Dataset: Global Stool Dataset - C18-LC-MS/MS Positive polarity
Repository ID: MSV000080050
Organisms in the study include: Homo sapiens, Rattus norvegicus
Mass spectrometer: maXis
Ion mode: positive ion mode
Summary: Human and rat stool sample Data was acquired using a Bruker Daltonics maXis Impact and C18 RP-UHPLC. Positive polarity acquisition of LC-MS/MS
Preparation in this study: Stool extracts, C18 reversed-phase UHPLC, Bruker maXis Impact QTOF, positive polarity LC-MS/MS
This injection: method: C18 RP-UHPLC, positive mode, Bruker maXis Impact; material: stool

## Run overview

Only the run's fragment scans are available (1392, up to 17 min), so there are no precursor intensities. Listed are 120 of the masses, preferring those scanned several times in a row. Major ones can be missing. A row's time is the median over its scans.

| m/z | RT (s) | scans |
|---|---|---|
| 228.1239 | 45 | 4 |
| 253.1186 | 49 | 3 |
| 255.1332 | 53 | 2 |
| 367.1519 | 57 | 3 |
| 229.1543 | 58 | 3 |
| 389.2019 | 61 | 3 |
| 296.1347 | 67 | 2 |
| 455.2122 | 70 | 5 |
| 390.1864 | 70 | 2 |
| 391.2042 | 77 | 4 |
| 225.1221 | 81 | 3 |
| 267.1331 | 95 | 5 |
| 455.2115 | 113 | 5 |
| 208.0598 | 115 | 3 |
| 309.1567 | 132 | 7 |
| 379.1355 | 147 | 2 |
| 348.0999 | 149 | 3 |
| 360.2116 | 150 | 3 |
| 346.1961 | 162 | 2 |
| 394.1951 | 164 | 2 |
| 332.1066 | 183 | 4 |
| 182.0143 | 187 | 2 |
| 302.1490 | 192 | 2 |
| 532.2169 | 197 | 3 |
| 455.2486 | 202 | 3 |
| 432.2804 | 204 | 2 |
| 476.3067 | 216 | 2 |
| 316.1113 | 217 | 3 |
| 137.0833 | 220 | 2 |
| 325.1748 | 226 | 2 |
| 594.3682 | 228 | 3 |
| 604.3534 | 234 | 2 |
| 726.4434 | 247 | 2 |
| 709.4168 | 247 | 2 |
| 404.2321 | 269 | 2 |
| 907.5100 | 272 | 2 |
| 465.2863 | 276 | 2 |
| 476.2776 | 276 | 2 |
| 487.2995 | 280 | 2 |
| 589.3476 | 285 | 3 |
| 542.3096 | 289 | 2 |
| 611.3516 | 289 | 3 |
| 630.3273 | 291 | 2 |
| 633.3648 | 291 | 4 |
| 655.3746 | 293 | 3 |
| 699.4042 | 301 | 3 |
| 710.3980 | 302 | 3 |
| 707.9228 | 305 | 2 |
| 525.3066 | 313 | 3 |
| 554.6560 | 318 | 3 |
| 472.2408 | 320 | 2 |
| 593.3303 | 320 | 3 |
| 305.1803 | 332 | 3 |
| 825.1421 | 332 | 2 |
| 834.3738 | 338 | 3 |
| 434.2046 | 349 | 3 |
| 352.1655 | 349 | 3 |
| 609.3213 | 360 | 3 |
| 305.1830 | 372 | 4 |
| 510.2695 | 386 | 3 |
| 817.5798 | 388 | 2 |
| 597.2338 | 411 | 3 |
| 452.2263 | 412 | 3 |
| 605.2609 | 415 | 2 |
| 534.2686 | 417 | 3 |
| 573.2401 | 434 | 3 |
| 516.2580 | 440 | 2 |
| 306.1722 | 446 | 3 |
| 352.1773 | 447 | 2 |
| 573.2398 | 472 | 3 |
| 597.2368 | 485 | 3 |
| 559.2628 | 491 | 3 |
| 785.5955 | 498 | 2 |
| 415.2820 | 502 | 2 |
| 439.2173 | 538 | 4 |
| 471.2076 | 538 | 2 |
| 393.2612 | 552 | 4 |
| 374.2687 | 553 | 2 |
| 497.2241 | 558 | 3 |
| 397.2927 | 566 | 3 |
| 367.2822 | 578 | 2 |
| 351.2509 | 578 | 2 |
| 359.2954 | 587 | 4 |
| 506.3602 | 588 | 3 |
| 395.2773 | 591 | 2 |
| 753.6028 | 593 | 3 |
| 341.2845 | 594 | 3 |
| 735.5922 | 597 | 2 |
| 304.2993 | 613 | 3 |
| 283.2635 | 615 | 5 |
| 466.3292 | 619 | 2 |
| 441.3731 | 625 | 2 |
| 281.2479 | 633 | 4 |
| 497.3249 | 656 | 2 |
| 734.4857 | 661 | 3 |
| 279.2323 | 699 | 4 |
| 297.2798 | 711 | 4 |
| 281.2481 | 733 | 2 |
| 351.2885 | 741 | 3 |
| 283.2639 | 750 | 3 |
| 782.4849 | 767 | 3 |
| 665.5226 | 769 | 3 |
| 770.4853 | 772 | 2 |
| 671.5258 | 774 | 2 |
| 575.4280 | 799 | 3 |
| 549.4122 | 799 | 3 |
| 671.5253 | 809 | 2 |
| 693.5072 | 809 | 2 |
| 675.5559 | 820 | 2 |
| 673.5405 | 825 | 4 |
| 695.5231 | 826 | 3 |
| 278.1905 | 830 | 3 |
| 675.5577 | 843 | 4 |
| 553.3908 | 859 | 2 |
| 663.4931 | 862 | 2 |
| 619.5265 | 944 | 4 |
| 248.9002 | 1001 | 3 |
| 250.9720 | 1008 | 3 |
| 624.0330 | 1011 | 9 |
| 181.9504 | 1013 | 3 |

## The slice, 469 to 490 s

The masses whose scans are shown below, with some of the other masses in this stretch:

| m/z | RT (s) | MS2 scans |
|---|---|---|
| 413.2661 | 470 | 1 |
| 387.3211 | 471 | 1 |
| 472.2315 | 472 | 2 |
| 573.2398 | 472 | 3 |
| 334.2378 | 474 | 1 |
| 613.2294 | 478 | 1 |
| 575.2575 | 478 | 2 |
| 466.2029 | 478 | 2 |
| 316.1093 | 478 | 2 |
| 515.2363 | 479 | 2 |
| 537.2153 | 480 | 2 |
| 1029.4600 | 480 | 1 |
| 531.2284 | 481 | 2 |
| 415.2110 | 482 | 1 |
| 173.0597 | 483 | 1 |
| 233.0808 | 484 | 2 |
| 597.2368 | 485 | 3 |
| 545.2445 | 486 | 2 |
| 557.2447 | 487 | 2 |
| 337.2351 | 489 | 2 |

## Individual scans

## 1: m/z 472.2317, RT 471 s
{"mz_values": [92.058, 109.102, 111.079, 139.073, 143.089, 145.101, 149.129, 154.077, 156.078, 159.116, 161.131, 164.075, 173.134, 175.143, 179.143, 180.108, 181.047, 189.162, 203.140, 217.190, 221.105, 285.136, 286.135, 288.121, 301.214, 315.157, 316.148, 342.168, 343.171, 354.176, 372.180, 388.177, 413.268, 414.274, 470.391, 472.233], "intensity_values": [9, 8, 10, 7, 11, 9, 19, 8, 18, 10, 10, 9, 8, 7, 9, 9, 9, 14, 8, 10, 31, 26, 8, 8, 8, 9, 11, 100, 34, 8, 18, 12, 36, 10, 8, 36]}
Low-mass fragments fit 159.116 C12H15+, 145.101 C11H13+, 109.102 C8H13+.

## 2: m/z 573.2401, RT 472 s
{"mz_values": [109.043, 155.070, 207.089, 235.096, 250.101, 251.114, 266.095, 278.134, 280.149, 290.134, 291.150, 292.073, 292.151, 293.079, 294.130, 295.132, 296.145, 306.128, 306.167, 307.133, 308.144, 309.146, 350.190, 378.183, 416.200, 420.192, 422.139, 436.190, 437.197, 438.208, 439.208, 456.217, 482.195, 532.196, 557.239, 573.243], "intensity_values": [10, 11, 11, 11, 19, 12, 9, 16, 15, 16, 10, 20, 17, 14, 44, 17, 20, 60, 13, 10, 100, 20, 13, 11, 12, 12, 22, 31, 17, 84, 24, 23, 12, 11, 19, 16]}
Ion formula probably C33H34FN2O6+. Class: Pyrroles.
Peak formulas, by exact mass:
573.243 = precursor
439.208 = C30H28FO2+ (C3H6N2O4 lost)
437.197 = C26H29O6+ (C7H5FN2 lost)
294.130 = C19H17FNO+
293.079 = C18H13O4+
292.151 = C20H19FN+
290.134 = C20H17FN+
280.149 = C19H19FN+
278.134 = C19H17FN+
251.114 = C13H17NO4+•
250.101 = C14H15FO3+•
235.096 = C13H15O4+
155.070 = C8H11O3+

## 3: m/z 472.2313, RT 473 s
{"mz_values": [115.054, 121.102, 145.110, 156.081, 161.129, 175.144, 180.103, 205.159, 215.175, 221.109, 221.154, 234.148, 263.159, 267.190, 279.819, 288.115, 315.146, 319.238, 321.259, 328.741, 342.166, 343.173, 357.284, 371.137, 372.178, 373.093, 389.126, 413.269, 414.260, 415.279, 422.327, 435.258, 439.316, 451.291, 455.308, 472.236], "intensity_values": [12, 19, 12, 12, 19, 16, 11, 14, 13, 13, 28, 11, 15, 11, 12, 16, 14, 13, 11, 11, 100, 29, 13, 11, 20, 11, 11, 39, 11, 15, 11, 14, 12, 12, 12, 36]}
Low-mass fragments fit 156.081 C11H10N+, 121.102 C9H13+, 115.054 C9H7+.

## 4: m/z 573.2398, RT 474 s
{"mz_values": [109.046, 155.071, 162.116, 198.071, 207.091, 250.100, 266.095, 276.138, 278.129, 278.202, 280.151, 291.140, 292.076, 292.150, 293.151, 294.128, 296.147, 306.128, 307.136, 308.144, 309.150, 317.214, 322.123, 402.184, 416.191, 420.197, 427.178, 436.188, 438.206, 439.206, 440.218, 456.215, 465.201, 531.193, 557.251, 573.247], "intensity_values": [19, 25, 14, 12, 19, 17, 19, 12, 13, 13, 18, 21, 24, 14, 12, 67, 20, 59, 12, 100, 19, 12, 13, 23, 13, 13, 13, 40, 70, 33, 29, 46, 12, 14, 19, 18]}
Ion formula probably C33H34FN2O6+.
Peak formulas, by exact mass:
531.193 = C30H28FN2O6+ (C3H6 lost)
465.201 = C26H29N2O6+ (C7H5F lost)
439.206 = C30H28FO2+ (C3H6N2O4 lost)
436.188 = C29H26NO3+ (C4H8FNO3 lost)
296.147 = C15H22NO5+
292.150 = C20H19FN+
291.140 = C17H20FO3+
280.151 = C19H19FN+
278.202 = C21H26+•
207.091 = C14H11N2+
198.071 = C13H9FN+

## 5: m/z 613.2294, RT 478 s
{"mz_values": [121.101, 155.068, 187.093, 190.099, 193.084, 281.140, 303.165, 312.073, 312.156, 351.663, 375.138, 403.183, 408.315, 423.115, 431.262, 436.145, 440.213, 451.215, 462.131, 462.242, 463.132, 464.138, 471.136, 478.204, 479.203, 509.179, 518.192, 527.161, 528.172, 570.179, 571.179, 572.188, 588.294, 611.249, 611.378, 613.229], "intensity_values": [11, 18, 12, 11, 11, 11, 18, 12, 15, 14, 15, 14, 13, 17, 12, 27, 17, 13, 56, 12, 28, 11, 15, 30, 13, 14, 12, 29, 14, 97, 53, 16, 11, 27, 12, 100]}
Neutral losses: C3H6 to 571.179. Low-mass fragments fit 121.101 C9H13+.

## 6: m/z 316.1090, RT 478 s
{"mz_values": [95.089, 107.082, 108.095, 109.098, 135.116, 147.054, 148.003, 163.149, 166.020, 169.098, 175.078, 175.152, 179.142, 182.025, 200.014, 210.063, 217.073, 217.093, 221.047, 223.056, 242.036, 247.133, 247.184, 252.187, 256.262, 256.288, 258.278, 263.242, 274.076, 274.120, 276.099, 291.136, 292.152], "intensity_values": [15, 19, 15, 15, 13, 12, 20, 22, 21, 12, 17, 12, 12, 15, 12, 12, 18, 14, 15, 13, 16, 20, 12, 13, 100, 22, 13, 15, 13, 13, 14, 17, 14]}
Low-mass fragments fit 135.116 C10H15+.

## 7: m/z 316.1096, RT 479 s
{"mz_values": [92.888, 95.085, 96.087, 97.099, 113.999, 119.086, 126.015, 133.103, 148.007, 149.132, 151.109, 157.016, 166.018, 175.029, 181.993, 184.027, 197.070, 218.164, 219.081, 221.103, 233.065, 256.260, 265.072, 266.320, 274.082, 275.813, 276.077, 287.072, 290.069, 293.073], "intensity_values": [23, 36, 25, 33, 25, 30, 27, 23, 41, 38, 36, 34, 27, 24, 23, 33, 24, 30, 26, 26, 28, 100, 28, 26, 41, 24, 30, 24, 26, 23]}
Low-mass fragments fit 119.086 C9H11+, 95.085 C7H11+.

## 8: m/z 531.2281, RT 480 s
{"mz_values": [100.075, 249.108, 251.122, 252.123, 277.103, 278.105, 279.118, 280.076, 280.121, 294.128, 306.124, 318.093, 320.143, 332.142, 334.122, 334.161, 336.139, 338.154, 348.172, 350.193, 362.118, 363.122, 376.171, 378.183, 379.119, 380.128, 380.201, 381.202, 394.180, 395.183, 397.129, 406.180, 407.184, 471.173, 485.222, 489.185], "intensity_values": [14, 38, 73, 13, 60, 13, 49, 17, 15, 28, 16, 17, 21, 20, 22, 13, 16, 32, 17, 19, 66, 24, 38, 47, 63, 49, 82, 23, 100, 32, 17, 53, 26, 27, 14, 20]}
Neutral losses: CH2O2 to 485.222.

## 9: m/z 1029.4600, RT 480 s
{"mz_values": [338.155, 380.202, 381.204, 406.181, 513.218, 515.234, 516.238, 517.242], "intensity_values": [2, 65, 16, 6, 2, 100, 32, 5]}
C62H63F2N4O8+; most likely C31H31FN2O4 as [2M+H]+. No structure assigned. This ion alone may not settle the call.

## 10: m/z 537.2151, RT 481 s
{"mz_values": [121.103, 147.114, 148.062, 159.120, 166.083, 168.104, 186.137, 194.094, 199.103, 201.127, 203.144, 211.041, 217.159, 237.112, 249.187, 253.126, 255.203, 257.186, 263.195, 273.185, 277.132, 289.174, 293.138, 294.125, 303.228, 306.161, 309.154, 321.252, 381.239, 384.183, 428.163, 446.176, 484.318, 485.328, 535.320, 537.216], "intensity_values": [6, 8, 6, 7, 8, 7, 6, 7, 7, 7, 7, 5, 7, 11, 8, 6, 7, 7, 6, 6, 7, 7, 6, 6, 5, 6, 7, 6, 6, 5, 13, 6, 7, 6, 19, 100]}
Elutes with scan 9, and together they fit one molecule, C31H31FN2O4, as [2M+H]+ there and [M+Na]+ here. The ion is then C31H31FN2NaO4+.

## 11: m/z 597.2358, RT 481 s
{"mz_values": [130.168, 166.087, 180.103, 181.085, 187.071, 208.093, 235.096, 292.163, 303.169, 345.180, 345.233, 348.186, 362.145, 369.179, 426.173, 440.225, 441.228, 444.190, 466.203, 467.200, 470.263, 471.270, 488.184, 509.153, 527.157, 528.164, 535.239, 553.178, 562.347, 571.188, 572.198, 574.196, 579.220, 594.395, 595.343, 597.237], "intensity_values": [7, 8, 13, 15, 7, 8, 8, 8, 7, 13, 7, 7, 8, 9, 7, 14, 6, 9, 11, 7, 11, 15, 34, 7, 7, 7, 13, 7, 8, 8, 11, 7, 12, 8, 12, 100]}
[M+Na]+ of C33H35FN2O6, probably ortho-Hydroxyatorvastatin, CC(C)c1c(C(=O)Nc2ccccc2O)c(-c2ccccc2)c(-c2ccc(F)cc2)n1CCC(O)CC(O)CC(=O)O.
Peak formulas, by exact mass:
597.237 = precursor
535.239 = C32H33FN2NaO3+ (CH2O3 lost)
528.164 = C28H26FN2NaO6+•
527.157 = C28H25FN2NaO6+ (C5H10 lost)
470.263 = C32H35FO2+•
208.093 = C9H15NNaO3+
181.085 = C10H13O3+
180.103 = C7H15FNO3+
Structure candidates for C33H35FN2O6 [M+Na]+, most likely first:
ortho-Hydroxyatorvastatin, CC(C)c1c(C(=O)Nc2ccccc2O)c(-c2ccccc2)c(-c2ccc(F)cc2)n1CCC(O)CC(O)CC(=O)O: 85%
something else: 15%

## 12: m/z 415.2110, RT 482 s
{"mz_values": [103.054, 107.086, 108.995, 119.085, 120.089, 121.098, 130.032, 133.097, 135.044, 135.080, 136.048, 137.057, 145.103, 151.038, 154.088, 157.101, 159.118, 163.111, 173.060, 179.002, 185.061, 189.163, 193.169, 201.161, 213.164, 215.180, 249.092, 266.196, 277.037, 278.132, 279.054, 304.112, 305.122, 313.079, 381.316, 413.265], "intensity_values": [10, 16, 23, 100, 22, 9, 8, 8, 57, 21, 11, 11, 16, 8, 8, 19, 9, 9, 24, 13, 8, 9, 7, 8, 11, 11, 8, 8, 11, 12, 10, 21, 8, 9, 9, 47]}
Ion formula probably C24H31O6+.
Peak formulas, by exact mass:
215.180 = C16H23+
213.164 = C16H21+
189.163 = C14H21+
173.060 = C11H9O2+
163.111 = C11H15O+
157.101 = C12H13+
151.038 = C8H7O3+
135.080 = C9H11O+
135.044 = C8H7O2+
119.085 = C9H11+
107.086 = C8H11+
103.054 = C8H7+

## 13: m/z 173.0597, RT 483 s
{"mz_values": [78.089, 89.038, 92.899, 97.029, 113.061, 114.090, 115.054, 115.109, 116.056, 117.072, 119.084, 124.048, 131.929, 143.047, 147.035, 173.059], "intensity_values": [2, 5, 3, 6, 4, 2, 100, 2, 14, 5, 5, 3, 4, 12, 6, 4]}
Ion formula C11H9O2+; adduct and structure open. May be an in-source fragment.
Peak formulas, by exact mass:
173.059 = precursor
115.054 = C9H7+ (C2H2O2 lost)
97.029 = C5H5O2+ (C6H4 lost)
89.038 = C7H5+ (C4H4O2 lost)

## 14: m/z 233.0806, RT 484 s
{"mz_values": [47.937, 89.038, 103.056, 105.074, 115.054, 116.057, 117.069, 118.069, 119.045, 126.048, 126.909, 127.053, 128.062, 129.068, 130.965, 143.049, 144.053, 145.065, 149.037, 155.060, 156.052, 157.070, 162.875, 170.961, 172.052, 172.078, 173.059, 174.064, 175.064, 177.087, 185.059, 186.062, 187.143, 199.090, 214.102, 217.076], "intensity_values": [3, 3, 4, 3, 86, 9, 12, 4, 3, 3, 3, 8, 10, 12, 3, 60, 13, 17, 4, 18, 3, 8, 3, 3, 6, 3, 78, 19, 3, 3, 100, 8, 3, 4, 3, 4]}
Ion formula C13H13O4+; adduct and structure open.
Peak formulas, by exact mass:
185.059 = C12H9O2+ (CH4O2 lost)
173.059 = C11H9O2+ (C2H4O2 lost)
145.065 = C10H9O+ (C3H4O3 lost)
143.049 = C10H7O+ (C3H6O3 lost)
117.069 = C9H9+ (C4H4O4 lost)
115.054 = C9H7+ (C4H6O4 lost)
Structure candidates for C13H12O4 [M+H]+, most likely first:
methyl (2E,4E)-5-(1,3-benzodioxol-5-yl)penta-2,4-dienoate, COC(=O)C=CC=Cc1ccc2c(c1)OCO2: 6%
O=C1CC2Cc3cc4c(cc3CC2O1)OCO4: 4%
5-(1,3-benzodioxol-5-yl)-3-methylpenta-2,4-dienoic acid, CC(C=Cc1ccc2c(c1)OCO2)=CC(=O)O: 4%
something else: 86%

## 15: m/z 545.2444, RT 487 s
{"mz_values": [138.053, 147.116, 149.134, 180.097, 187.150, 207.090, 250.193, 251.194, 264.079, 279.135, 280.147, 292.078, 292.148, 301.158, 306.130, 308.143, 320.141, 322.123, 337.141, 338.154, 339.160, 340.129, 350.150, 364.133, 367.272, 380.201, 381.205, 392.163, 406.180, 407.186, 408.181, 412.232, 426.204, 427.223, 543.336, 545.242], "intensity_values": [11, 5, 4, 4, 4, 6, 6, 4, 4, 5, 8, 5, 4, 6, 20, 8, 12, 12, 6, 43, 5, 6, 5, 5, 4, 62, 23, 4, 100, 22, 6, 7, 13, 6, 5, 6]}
Level 4: C32H33FN2O5 | [M+H]+.
Peak formulas, by exact mass:
545.242 = precursor
427.223 = C24H31N2O5+ (C8H3F lost)
426.204 = C28H28NO3+ (C4H6FNO2 lost)
337.141 = C21H21O4+
306.130 = C20H17FNO+
292.148 = C20H19FN+
292.078 = C18H11FNO2+
280.147 = C19H19FN+
187.150 = C11H20FO+
149.134 = C8H18FO+
147.116 = C11H15+

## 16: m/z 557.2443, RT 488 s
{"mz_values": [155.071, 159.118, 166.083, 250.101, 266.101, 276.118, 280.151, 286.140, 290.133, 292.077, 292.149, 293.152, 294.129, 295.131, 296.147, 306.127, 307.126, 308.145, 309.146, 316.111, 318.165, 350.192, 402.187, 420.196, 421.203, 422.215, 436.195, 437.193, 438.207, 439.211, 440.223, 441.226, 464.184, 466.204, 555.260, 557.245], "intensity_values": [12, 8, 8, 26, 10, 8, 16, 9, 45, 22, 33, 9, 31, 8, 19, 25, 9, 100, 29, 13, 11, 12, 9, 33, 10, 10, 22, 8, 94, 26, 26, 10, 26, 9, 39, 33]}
C33H34FN2O5+; most likely C33H33FN2O5 as [M+H]+. No structure assigned. Class: Pyrroles.
Peak formulas, by exact mass:
557.245 = precursor
437.193 = C30H26FO2+ (C3H8N2O3 lost)
422.215 = C29H27FN2+•
318.165 = C22H21FN+
307.126 = C15H19N2O5+
292.149 = C20H19FN+
290.133 = C20H17FN+
280.151 = C19H19FN+
276.118 = C19H15FN+
266.101 = C13H16NO5+
250.101 = C17H13FN+
159.118 = C9H16FO+
Structure candidates for C33H33FN2O5 [M+H]+, most likely first:
CC(C)c1c(OC(=O)Nc2ccccc2)c(-c2ccccc2)c(-c2ccc(F)cc2)n1CCC1CC(O)CC(=O)O1: 17%
CC(C)c1c(C(=O)Nc2ccccc2)c(-c2ccccc2)c(-c2ccc(F)cc2)n1CCC(O)CC(=O)CC(=O)O: 7%
something else: 76%

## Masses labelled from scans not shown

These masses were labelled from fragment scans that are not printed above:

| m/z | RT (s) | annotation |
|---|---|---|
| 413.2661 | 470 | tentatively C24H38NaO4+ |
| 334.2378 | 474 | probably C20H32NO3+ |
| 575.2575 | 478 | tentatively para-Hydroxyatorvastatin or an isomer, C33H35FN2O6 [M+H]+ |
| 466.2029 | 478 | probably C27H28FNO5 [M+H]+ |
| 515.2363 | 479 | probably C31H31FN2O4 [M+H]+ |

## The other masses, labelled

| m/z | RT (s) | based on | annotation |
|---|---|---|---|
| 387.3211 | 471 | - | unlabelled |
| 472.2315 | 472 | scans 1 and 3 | unlabelled |
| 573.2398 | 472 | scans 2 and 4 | tentatively C33H34FN2O6+ |
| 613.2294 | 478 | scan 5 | unlabelled |
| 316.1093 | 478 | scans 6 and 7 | unlabelled |
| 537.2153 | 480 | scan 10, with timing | probably [M+Na]+ of the molecule that gives 515.2363 (C31H31FN2O4) |
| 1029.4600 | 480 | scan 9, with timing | probably [2M+H]+ of the molecule that gives 515.2363 (C31H31FN2O4) |
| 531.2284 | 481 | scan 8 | unlabelled |
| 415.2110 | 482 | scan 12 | tentatively C24H31O6+ |
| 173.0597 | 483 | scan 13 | probably C11H9O2+ |
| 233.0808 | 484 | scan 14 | C13H13O4+ |
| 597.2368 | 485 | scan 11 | likely ortho-Hydroxyatorvastatin, C33H35FN2O6 [M+Na]+ |
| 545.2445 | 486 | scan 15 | probably C32H33FN2O5 [M+H]+ |
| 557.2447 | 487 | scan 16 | probably C33H33FN2O5 [M+H]+ |
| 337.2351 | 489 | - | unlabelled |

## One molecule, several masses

- At 479 s, 3 masses probably come from one molecule, C31H31FN2O4: 515.2363 [M+H]+, 537.2153 [M+Na]+ and 1029.4600 [2M+H]+.